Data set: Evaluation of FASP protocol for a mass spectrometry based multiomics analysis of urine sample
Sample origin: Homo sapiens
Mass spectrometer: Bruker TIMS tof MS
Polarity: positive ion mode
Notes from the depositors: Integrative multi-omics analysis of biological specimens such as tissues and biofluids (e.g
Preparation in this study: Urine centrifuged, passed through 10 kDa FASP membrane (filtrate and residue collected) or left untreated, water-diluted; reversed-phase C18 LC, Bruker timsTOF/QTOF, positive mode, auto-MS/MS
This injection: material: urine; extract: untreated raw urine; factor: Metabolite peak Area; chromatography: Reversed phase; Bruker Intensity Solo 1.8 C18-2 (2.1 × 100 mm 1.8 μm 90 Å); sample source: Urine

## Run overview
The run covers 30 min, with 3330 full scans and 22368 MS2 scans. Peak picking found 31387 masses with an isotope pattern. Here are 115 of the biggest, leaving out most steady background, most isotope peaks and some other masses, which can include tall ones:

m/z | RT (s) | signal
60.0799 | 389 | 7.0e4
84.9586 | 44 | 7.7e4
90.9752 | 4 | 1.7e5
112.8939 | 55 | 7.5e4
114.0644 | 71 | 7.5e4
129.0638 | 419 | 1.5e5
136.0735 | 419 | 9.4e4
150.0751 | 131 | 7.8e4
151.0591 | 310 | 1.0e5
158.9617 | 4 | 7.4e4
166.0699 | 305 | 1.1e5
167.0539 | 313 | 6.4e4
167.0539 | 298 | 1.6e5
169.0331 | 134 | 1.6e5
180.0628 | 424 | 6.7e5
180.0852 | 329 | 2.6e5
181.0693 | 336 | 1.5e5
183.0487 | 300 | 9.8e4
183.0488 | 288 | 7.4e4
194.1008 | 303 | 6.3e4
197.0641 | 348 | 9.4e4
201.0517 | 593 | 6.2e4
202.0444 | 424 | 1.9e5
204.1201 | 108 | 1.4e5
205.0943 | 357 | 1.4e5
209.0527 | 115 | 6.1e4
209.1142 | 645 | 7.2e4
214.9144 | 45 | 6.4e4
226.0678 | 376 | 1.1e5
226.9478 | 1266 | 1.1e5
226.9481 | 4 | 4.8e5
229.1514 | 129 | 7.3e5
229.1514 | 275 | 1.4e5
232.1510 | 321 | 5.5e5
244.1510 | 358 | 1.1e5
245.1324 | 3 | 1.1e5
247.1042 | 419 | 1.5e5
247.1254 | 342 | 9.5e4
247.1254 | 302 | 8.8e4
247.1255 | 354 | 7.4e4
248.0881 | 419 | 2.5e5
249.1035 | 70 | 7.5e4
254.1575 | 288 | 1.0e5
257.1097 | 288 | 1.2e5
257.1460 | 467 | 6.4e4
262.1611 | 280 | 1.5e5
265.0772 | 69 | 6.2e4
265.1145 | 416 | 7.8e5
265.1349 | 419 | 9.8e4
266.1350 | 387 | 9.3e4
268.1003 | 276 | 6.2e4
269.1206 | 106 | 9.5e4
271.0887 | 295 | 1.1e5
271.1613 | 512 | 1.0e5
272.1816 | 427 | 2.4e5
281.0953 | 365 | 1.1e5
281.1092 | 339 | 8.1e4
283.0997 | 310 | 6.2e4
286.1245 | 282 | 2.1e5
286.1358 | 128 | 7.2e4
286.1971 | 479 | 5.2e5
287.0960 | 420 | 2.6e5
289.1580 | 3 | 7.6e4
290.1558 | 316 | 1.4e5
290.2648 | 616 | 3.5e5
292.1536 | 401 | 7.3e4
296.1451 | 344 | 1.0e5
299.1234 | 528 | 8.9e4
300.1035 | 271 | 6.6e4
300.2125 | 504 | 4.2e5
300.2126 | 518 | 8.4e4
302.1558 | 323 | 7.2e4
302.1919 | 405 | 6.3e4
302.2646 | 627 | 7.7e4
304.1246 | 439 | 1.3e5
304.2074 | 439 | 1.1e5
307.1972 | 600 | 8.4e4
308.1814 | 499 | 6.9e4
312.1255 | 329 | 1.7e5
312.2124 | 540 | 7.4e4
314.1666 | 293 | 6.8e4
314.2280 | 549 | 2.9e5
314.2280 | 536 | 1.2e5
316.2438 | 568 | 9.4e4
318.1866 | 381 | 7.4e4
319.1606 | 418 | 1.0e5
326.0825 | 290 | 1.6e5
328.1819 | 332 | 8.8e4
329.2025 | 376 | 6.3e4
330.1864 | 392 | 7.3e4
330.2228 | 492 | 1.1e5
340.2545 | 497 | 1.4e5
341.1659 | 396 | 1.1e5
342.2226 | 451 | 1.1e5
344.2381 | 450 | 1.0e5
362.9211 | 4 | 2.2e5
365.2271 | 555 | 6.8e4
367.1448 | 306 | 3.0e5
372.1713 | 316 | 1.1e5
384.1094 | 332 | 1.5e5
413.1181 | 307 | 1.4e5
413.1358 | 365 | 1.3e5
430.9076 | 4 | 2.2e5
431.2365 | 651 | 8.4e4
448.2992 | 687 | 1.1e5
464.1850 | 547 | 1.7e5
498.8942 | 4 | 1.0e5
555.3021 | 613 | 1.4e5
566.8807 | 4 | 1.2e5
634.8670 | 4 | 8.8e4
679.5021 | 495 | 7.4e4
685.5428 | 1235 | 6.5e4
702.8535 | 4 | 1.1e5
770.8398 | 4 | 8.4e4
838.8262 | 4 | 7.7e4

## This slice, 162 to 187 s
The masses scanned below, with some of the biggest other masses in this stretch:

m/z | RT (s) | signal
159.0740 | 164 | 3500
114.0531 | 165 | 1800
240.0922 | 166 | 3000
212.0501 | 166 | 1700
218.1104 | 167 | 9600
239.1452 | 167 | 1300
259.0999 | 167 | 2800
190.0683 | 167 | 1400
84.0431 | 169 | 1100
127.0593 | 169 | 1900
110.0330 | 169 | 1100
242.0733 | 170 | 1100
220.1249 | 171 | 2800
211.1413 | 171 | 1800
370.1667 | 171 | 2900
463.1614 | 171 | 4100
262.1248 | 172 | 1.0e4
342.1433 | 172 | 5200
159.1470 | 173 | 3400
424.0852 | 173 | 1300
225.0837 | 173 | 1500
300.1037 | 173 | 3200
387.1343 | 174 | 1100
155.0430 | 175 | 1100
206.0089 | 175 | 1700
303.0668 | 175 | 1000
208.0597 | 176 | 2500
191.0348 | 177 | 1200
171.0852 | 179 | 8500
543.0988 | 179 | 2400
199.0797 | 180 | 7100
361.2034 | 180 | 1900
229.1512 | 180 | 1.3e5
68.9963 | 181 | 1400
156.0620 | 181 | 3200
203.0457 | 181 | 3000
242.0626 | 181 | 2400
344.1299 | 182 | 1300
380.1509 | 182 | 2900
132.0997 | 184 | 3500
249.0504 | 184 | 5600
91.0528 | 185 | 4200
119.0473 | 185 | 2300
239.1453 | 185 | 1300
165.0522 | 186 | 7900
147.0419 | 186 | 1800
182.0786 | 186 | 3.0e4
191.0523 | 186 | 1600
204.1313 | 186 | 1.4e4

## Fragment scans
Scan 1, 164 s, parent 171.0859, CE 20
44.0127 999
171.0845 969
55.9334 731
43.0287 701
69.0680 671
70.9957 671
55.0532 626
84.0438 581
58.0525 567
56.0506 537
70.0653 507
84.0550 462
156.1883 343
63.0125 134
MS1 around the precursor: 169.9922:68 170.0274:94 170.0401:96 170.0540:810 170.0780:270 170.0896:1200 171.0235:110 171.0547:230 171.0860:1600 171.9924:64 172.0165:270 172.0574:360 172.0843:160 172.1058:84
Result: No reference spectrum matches. No confident formula. By mass alone: 70.0653 C4H8N+, 69.0680 C5H9+. Possible markers: 70.0653 (proline immonium).

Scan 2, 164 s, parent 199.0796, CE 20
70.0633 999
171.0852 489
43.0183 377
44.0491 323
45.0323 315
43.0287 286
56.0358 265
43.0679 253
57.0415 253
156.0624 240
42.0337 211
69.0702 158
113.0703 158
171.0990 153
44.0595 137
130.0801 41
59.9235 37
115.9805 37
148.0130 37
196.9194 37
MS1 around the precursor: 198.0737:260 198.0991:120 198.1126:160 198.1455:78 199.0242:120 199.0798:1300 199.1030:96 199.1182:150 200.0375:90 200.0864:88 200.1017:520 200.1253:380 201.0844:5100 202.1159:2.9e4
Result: Tentative composition C7H11N4O3+. A better scan would help confirm this. (p = 0.74).
Assigned peaks:
42.0337 C2H4N+
43.0183 C2H3O+
44.0491 C2H6N+
45.0323 C2H5O+
69.0702 C5H9+
70.0633 C4H8N+
113.0703 C5H9N2O+ (C2H2N2O2 lost)
171.0852 C6H11N4O2+ (CO lost)

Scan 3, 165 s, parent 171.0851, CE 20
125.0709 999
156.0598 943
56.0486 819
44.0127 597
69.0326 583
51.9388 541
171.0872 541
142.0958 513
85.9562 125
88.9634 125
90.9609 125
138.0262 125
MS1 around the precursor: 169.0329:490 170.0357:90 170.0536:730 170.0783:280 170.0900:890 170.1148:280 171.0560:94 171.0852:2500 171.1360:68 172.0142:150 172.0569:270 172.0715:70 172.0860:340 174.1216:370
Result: Comes out with scan 2, which has this ion among its fragments, so it may be a piece broken off in the ion source. From this scan alone: Tentative composition C6H11N4O2+. A better scan would help confirm this.

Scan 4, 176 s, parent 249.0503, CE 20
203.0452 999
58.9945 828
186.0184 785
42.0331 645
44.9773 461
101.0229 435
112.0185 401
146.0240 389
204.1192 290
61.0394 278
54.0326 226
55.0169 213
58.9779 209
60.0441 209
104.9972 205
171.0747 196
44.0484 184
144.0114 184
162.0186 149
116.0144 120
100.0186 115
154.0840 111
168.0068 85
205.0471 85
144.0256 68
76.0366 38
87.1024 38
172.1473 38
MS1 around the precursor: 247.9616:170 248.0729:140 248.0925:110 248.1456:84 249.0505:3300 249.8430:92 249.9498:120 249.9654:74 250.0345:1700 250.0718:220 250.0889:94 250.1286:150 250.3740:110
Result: Tentative composition C8H13N2O5S+. A better scan would help confirm this. (p = 0.75).
Assigned peaks:
42.0331 C2H4N+
44.0484 C2H6N+
44.9773 CHS+
54.0326 C3H4N+
55.0169 C3H3O+
58.9945 C2H3S+
60.0441 C2H6NO+
101.0229 C4H5O3+
144.0114 C5H6NO2S+
154.0840 C8H12NO2+ (HNO3S lost)
171.0747 C7H11N2O3+ (CH2O2S lost)
203.0452 C7H11N2O3S+ (CH2O2 lost)

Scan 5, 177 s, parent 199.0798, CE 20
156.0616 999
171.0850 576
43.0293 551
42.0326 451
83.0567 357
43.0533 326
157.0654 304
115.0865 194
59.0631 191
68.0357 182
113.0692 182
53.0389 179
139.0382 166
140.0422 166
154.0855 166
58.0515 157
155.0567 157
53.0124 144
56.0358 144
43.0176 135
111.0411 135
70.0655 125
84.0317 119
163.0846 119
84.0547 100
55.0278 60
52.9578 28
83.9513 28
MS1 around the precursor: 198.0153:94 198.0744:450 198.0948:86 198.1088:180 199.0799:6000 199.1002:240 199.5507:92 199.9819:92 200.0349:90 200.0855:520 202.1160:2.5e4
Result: C7H11N4O3+; most likely C7H10N4O3 as [M+H]+. No structure assigned. A better scan would help confirm this. (p = 0.87).
Assigned peaks:
42.0326 C2H4N+
43.0176 C2H3O+
43.0533 C3H7+
53.0124 C2HN2+
53.0389 C4H5+
55.0278 C2H3N2+
70.0655 C4H8N+
84.0547 C3H6N3+
113.0692 C5H9N2O+ (C2H2N2O2 lost)
115.0865 C5H11N2O+ (C2N2O2 lost)
171.0850 C6H11N4O2+ (CO lost)

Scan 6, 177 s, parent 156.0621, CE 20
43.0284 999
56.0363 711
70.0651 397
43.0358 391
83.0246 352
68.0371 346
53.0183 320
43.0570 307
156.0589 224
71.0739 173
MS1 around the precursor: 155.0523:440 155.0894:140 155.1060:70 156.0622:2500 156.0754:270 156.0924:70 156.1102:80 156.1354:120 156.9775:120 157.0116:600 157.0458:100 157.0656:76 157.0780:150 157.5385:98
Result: Appears at about the same time as scan 5, whose fragments include this mass, so it may be a piece broken off in the ion source. From this scan alone: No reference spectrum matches. No confident formula. By mass alone: 70.0651 C4H8N+. Possible markers: 70.0651 (proline immonium).

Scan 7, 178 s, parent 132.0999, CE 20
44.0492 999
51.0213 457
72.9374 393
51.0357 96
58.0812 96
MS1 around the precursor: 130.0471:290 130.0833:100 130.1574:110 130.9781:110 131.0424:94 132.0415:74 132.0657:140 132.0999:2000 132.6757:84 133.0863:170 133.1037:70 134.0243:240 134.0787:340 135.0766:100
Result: Tentative composition C6H14NO2+. (p = 0.60).
Assigned peaks:
44.0492 C2H6N+ (C4H8O2 lost)
51.0213 C4H3+
Ranked candidates for C6H13NO2 [M+H]+:
Leucine, CC(C)CC(N)C(=O)O, p=0.14
none of these, p=0.86

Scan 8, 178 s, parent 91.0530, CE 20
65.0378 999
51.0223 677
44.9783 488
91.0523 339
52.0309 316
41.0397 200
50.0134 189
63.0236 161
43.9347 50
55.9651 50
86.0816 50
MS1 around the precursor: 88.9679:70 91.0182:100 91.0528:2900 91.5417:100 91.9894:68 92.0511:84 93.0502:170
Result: Composition C7H7+; not identified further. A better scan would help confirm this. (p = 0.97).
Assigned peaks:
41.0397 C3H5+ (C4H2 lost)
51.0223 C4H3+ (C3H4 lost)
63.0236 C5H3+ (C2H4 lost)
65.0378 C5H5+ (C2H2 lost)
91.0523 C7H7+ precursor

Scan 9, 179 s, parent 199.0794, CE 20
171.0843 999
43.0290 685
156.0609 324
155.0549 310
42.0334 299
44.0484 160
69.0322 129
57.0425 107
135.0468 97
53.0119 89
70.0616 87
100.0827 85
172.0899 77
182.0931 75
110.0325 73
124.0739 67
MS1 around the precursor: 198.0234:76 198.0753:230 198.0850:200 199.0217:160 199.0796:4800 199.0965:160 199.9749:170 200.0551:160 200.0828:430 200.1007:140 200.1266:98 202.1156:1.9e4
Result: C7H11N4O3+; most likely C7H10N4O3 as [M+H]+. No structure assigned. (p = 0.91).
Assigned peaks:
42.0334 C2H4N+
44.0484 C2H6N+
53.0119 C2HN2+
57.0425 C2H5N2+
69.0322 C4H5O+
110.0325 C4H4N3O+ (C3H7NO2 lost)
155.0549 C5H7N4O2+ (C2H4O lost)
Ranked candidates for C7H10N4O3 [M+H]+:
N-(2-amino-4,6-dimethoxypyrimidin-5-yl)formamide, COc1nc(N)nc(OC)c1NC=O, p=0.10
6-Amino-5-(N-methylformylamino)-1-methyluracil, CN(C=O)c1c(N)n(C)c(=O)[nH]c1=O, p=0.03
none of these, p=0.87

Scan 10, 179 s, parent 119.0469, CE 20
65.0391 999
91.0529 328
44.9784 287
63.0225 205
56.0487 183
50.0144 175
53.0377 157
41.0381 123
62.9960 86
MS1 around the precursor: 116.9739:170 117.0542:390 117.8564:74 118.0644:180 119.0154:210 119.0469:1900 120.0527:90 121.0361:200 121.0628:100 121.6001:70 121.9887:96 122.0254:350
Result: Tentative composition C8H7O+. (p = 0.85).
Assigned peaks:
53.0377 C4H5+ (C4H2O lost)
63.0225 C5H3+ (C3H4O lost)
65.0391 C5H5+ (C3H2O lost)
91.0529 C7H7+ (CO lost)
Ranked candidates:
Phenylacetic acid, O=C(O)Cc1ccccc1 as [M+H-H2O]+, p=0.11
Benzofuran, c1ccc2occc2c1 as [M+H]+, p=0.07
none of these, p=0.82

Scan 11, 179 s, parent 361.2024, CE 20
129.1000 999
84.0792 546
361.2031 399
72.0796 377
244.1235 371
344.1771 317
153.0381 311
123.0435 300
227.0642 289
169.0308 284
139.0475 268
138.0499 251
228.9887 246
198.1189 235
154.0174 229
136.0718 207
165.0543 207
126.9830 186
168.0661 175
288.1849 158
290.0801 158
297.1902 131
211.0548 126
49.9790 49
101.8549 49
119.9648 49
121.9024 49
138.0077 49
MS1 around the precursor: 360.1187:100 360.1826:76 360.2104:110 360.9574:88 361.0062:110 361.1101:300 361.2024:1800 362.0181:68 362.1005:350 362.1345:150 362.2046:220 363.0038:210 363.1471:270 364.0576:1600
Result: Tentative composition C15H29N4O6+. This spectrum alone may not be enough to confirm it. (p = 0.56).
Assigned peaks:
72.0796 C4H10N+
84.0792 C5H10N+
123.0435 C7H7O2+
129.1000 C6H13N2O+
136.0718 C3H10N3O3+
165.0543 C9H9O3+
168.0661 C8H10NO3+
297.1902 C14H25N4O3+ (CH2O2 + H2O lost)
344.1771 C15H26N3O6+ (NH3 lost)
361.2031 C15H29N4O6+ precursor
Ranked candidates for C15H28N4O6 [M+H]+:
Leu-Gln-Thr, CC(C)CC(N)C(=O)NC(CCC(N)=O)C(=O)NC(C(=O)O)C(C)O, p=0.18
Leu-Thr-Gln, CC(C)CC(N)C(=O)NC(C(=O)NC(CCC(N)=O)C(=O)O)C(C)O, p=0.03
Ile-Gln-Thr, CCC(C)C(N)C(=O)NC(CCC(N)=O)C(=O)NC(C(=O)O)C(C)O, p=0.03
none of these, p=0.76

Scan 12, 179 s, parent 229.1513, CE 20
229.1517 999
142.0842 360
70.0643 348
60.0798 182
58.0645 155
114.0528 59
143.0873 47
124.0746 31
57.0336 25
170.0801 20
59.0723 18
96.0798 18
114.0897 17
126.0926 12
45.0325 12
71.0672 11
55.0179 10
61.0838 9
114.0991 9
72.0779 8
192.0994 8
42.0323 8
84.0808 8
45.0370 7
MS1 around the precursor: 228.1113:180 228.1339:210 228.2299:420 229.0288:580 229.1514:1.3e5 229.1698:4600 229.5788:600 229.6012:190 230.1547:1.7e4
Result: Tentative composition C11H21N2O3+. (p = 0.65).
Assigned peaks:
57.0336 C3H5O+
58.0645 C3H8N+
60.0798 C3H10N+
70.0643 C4H8N+
96.0798 C6H10N+
114.0528 C5H8NO2+
114.0897 C6H12NO+
124.0746 C7H10NO+
142.0842 C7H12NO2+ (C4H9NO lost)
170.0801 C8H12NO3+ (C3H9N lost)
229.1517 C11H21N2O3+ precursor

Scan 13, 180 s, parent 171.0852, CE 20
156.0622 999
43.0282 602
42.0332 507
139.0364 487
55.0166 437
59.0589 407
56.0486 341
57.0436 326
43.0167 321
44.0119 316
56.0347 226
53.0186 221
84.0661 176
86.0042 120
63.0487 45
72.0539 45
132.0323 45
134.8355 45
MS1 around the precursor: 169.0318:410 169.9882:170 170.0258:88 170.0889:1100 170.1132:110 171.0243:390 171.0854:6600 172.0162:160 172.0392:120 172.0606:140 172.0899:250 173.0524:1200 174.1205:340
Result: Appears at about the same time as scan 5, which has this ion among its fragments, so it may be a piece formed before the scan. Without that clue: Composition C6H11N4O2+; not identified further. A better scan would help confirm this. (p = 0.97).
Assigned peaks:
42.0332 C2H4N+
43.0167 C2H3O+
44.0119 CH2NO+
55.0166 C3H3O+
56.0486 C3H6N+
57.0436 C2H5N2+
59.0589 C2H7N2+

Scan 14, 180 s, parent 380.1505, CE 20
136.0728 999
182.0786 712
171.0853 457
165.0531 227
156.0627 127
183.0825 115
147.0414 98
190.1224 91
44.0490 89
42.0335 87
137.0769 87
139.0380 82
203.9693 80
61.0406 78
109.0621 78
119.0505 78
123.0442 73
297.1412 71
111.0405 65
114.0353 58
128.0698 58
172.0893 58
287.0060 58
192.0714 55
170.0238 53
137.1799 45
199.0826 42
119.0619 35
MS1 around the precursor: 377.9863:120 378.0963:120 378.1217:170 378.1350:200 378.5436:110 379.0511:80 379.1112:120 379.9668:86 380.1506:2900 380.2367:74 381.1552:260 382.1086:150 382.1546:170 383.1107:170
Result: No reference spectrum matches. No confident formula. By mass alone: 44.0490 C2H6N+, 42.0335 C2H4N+.

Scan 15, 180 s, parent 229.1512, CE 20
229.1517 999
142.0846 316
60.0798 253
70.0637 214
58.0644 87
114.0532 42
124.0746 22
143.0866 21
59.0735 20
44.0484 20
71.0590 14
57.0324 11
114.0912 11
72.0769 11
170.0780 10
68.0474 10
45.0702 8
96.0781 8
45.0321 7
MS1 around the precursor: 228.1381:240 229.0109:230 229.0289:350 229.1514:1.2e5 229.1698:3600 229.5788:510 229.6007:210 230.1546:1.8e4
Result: Tentative composition C11H21N2O3+. (p = 0.65).
Assigned peaks:
44.0484 C2H6N+
58.0644 C3H8N+
60.0798 C3H10N+
70.0637 C4H8N+
71.0590 C3H7N2+
114.0532 C5H8NO2+
124.0746 C7H10NO+
142.0846 C7H12NO2+ (C4H9NO lost)
229.1517 C11H21N2O3+ precursor

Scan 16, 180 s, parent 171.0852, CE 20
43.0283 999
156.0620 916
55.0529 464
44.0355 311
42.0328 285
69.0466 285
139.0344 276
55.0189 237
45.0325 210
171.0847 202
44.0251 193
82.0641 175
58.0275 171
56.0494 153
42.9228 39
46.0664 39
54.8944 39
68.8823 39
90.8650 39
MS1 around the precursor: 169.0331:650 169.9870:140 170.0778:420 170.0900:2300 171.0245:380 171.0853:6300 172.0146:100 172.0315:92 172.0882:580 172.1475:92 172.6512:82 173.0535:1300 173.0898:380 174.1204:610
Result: Comes out with scan 5, whose fragments include this mass, so it may be a piece broken off in the ion source. Going by this scan only: Composition C6H11N4O2+; not identified further. A better scan would help confirm this. (p = 0.97).
Assigned peaks:
42.0328 C2H4N+
55.0189 C3H3O+
55.0529 C4H7+
56.0494 C3H6N+
58.0275 C2H4NO+
82.0641 C5H8N+ (CH3N3O2 lost)

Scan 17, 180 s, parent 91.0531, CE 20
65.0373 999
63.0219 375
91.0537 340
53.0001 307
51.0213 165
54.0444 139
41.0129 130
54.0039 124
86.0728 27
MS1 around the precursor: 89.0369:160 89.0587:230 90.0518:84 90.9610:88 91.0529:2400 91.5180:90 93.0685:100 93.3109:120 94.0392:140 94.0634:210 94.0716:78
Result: Composition C7H7+; not identified further. A better scan would help confirm this. (p = 0.97).
Assigned peaks:
51.0213 C4H3+ (C3H4 lost)
63.0219 C5H3+ (C2H4 lost)
65.0373 C5H5+ (C2H2 lost)
91.0537 C7H7+ precursor

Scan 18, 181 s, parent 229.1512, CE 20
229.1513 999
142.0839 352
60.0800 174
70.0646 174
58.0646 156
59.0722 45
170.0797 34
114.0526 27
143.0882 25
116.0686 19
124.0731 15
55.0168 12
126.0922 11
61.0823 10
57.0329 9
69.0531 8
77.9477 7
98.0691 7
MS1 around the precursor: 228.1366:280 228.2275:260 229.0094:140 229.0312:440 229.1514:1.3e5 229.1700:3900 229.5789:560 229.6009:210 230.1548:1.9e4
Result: [M]+ of C11H21N2O3; best candidate, uncertain: Tmap, CC(C(=O)N1CCCC1C(=O)[O-])[N+](C)(C)C. (p = 0.69). Likely class: Carboxylic acids and derivatives.
Assigned peaks:
58.0646 C3H8N+
60.0800 C3H10N+
70.0646 C4H8N+
114.0526 C5H8NO2+
116.0686 C5H10NO2+
142.0839 C7H12NO2+ (C4H9NO lost)
170.0797 C8H12NO3+ (C3H9N lost)
229.1513 C11H21N2O3+ precursor
Ranked candidates for C11H20N2O3 [M]+:
Tmap, CC(C(=O)N1CCCC1C(=O)[O-])[N+](C)(C)C, p=0.69
none of these, p=0.31

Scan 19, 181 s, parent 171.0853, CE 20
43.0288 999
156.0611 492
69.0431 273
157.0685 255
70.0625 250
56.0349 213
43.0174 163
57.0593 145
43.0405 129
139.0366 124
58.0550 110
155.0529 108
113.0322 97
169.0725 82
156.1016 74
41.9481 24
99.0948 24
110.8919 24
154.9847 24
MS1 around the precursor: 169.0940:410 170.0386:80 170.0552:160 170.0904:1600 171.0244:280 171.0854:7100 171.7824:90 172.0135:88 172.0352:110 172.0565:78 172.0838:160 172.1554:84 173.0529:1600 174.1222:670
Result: Elutes with scan 5, whose fragments include this mass, so it may be a piece formed before the scan. Without that clue: Composition C6H11N4O2+; not identified further. A better scan would help confirm this. (p = 0.97).
Assigned peaks:
43.0174 C2H3O+
69.0431 C3H5N2+
113.0322 C4H5N2O2+ (C2H6N2 lost)

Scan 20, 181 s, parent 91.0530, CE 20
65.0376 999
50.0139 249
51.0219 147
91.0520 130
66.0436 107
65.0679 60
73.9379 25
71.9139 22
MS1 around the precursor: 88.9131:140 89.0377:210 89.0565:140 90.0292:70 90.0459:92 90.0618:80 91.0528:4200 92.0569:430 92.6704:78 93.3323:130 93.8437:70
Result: Composition C7H7+; not identified further. A better scan would help confirm this. (p = 0.96).
Assigned peaks:
51.0219 C4H3+ (C3H4 lost)
65.0376 C5H5+ (C2H2 lost)
91.0520 C7H7+ precursor

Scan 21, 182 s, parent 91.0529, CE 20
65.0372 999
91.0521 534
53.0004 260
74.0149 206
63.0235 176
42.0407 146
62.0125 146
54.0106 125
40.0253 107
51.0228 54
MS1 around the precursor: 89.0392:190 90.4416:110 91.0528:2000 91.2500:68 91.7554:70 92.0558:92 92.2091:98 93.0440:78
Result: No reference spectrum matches. Formula candidates: C7H7+ 0.76. If C7H7+: fragments: 65.0372 C5H5+, 63.0235 C5H3+, 51.0228 C4H3+.

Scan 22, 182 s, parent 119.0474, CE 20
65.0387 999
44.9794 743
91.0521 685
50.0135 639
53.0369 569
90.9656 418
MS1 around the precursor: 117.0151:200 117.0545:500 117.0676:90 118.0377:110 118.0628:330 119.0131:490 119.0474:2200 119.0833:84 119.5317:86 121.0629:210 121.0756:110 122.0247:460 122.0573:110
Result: Tentative composition C8H7O+. (p = 0.85).
Assigned peaks:
53.0369 C4H5+ (C4H2O lost)
65.0387 C5H5+ (C3H2O lost)
91.0521 C7H7+ (CO lost)
Ranked candidates:
Phenylacetic acid, O=C(O)Cc1ccccc1 as [M+H-H2O]+, p=0.11
Benzofuran, c1ccc2occc2c1 as [M+H]+, p=0.07
none of these, p=0.82

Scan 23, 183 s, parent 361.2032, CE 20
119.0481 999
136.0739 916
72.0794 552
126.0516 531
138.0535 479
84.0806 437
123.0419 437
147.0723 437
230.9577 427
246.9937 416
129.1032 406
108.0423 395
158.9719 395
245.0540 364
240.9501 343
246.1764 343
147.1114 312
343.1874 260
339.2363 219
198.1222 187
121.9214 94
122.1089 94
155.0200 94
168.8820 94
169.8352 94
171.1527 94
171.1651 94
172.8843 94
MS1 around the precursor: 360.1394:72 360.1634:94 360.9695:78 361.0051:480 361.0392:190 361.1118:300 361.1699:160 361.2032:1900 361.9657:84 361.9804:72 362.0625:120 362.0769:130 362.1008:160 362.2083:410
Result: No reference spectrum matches. No confident formula. By mass alone: 129.1032 C6H13N2O+, 84.0806 C5H10N+, 72.0794 C4H10N+. Possible markers: 84.0806 (lysine or pipecolate immonium).

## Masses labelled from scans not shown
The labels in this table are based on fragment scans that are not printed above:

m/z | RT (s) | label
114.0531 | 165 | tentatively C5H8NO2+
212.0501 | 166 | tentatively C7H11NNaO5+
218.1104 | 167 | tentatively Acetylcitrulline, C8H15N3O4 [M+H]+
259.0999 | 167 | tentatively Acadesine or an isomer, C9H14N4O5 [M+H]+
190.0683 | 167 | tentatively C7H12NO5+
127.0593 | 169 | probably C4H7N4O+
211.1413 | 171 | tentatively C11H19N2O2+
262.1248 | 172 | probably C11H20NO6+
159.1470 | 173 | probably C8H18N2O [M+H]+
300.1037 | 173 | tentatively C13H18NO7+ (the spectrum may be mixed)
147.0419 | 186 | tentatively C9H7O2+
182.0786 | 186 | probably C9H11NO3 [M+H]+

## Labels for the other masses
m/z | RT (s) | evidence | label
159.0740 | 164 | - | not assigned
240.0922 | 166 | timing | probably [M+Na]+ of the molecule that gives 218.1104 (tentatively Acetylcitrulline)
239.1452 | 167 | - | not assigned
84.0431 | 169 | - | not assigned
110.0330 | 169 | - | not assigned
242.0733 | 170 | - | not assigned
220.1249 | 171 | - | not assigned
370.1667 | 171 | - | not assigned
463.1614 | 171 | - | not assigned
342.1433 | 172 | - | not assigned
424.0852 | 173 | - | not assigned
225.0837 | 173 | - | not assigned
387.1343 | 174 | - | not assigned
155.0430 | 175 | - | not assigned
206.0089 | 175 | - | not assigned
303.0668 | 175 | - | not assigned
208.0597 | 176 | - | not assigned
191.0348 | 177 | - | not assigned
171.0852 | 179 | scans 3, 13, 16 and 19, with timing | C6H11N4O2+, probably an in-source fragment of the molecule that gives 199.0797 (C7H10N4O3)
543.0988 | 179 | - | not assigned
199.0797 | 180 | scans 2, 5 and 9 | probably C7H10N4O3 [M+H]+
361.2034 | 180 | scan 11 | tentatively C15H29N4O6+
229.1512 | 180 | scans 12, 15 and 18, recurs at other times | tentatively Tmap, C11H21N2O3 [M]+ (perhaps background, or a peak's tail)
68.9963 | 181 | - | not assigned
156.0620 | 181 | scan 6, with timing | probably an in-source fragment of the molecule that gives 199.0797 (C7H10N4O3)
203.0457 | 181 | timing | probably an in-source fragment of the molecule that gives 249.0504 (tentatively C8H13N2O5S+)
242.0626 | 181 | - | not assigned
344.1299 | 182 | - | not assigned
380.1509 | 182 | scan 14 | not assigned
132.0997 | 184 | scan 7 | tentatively C6H14NO2+
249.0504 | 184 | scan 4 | tentatively C8H13N2O5S+
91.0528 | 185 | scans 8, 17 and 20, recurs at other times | probably C7H7+ (perhaps background, or a peak's tail)
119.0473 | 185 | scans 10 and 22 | tentatively C8H7O+
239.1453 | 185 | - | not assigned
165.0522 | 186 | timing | probably [M+H-NH3]+ of the molecule that gives 182.0786 (C9H11NO3)
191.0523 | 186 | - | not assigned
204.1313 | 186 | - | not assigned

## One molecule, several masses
- At 167 s, 2 masses probably come from one molecule, tentatively Acetylcitrulline (C8H15N3O4): 218.1104 [M+H]+ and 240.0922 [M+Na]+.
- At 180 s, 3 masses probably come from one molecule, C7H10N4O3: 199.0797 [M+H]+, 156.0620 fragment and 171.0852 fragment.
- At 186 s, 2 masses probably come from one molecule, C9H11NO3: 182.0786 [M+H]+ and 165.0522 [M+H-NH3]+.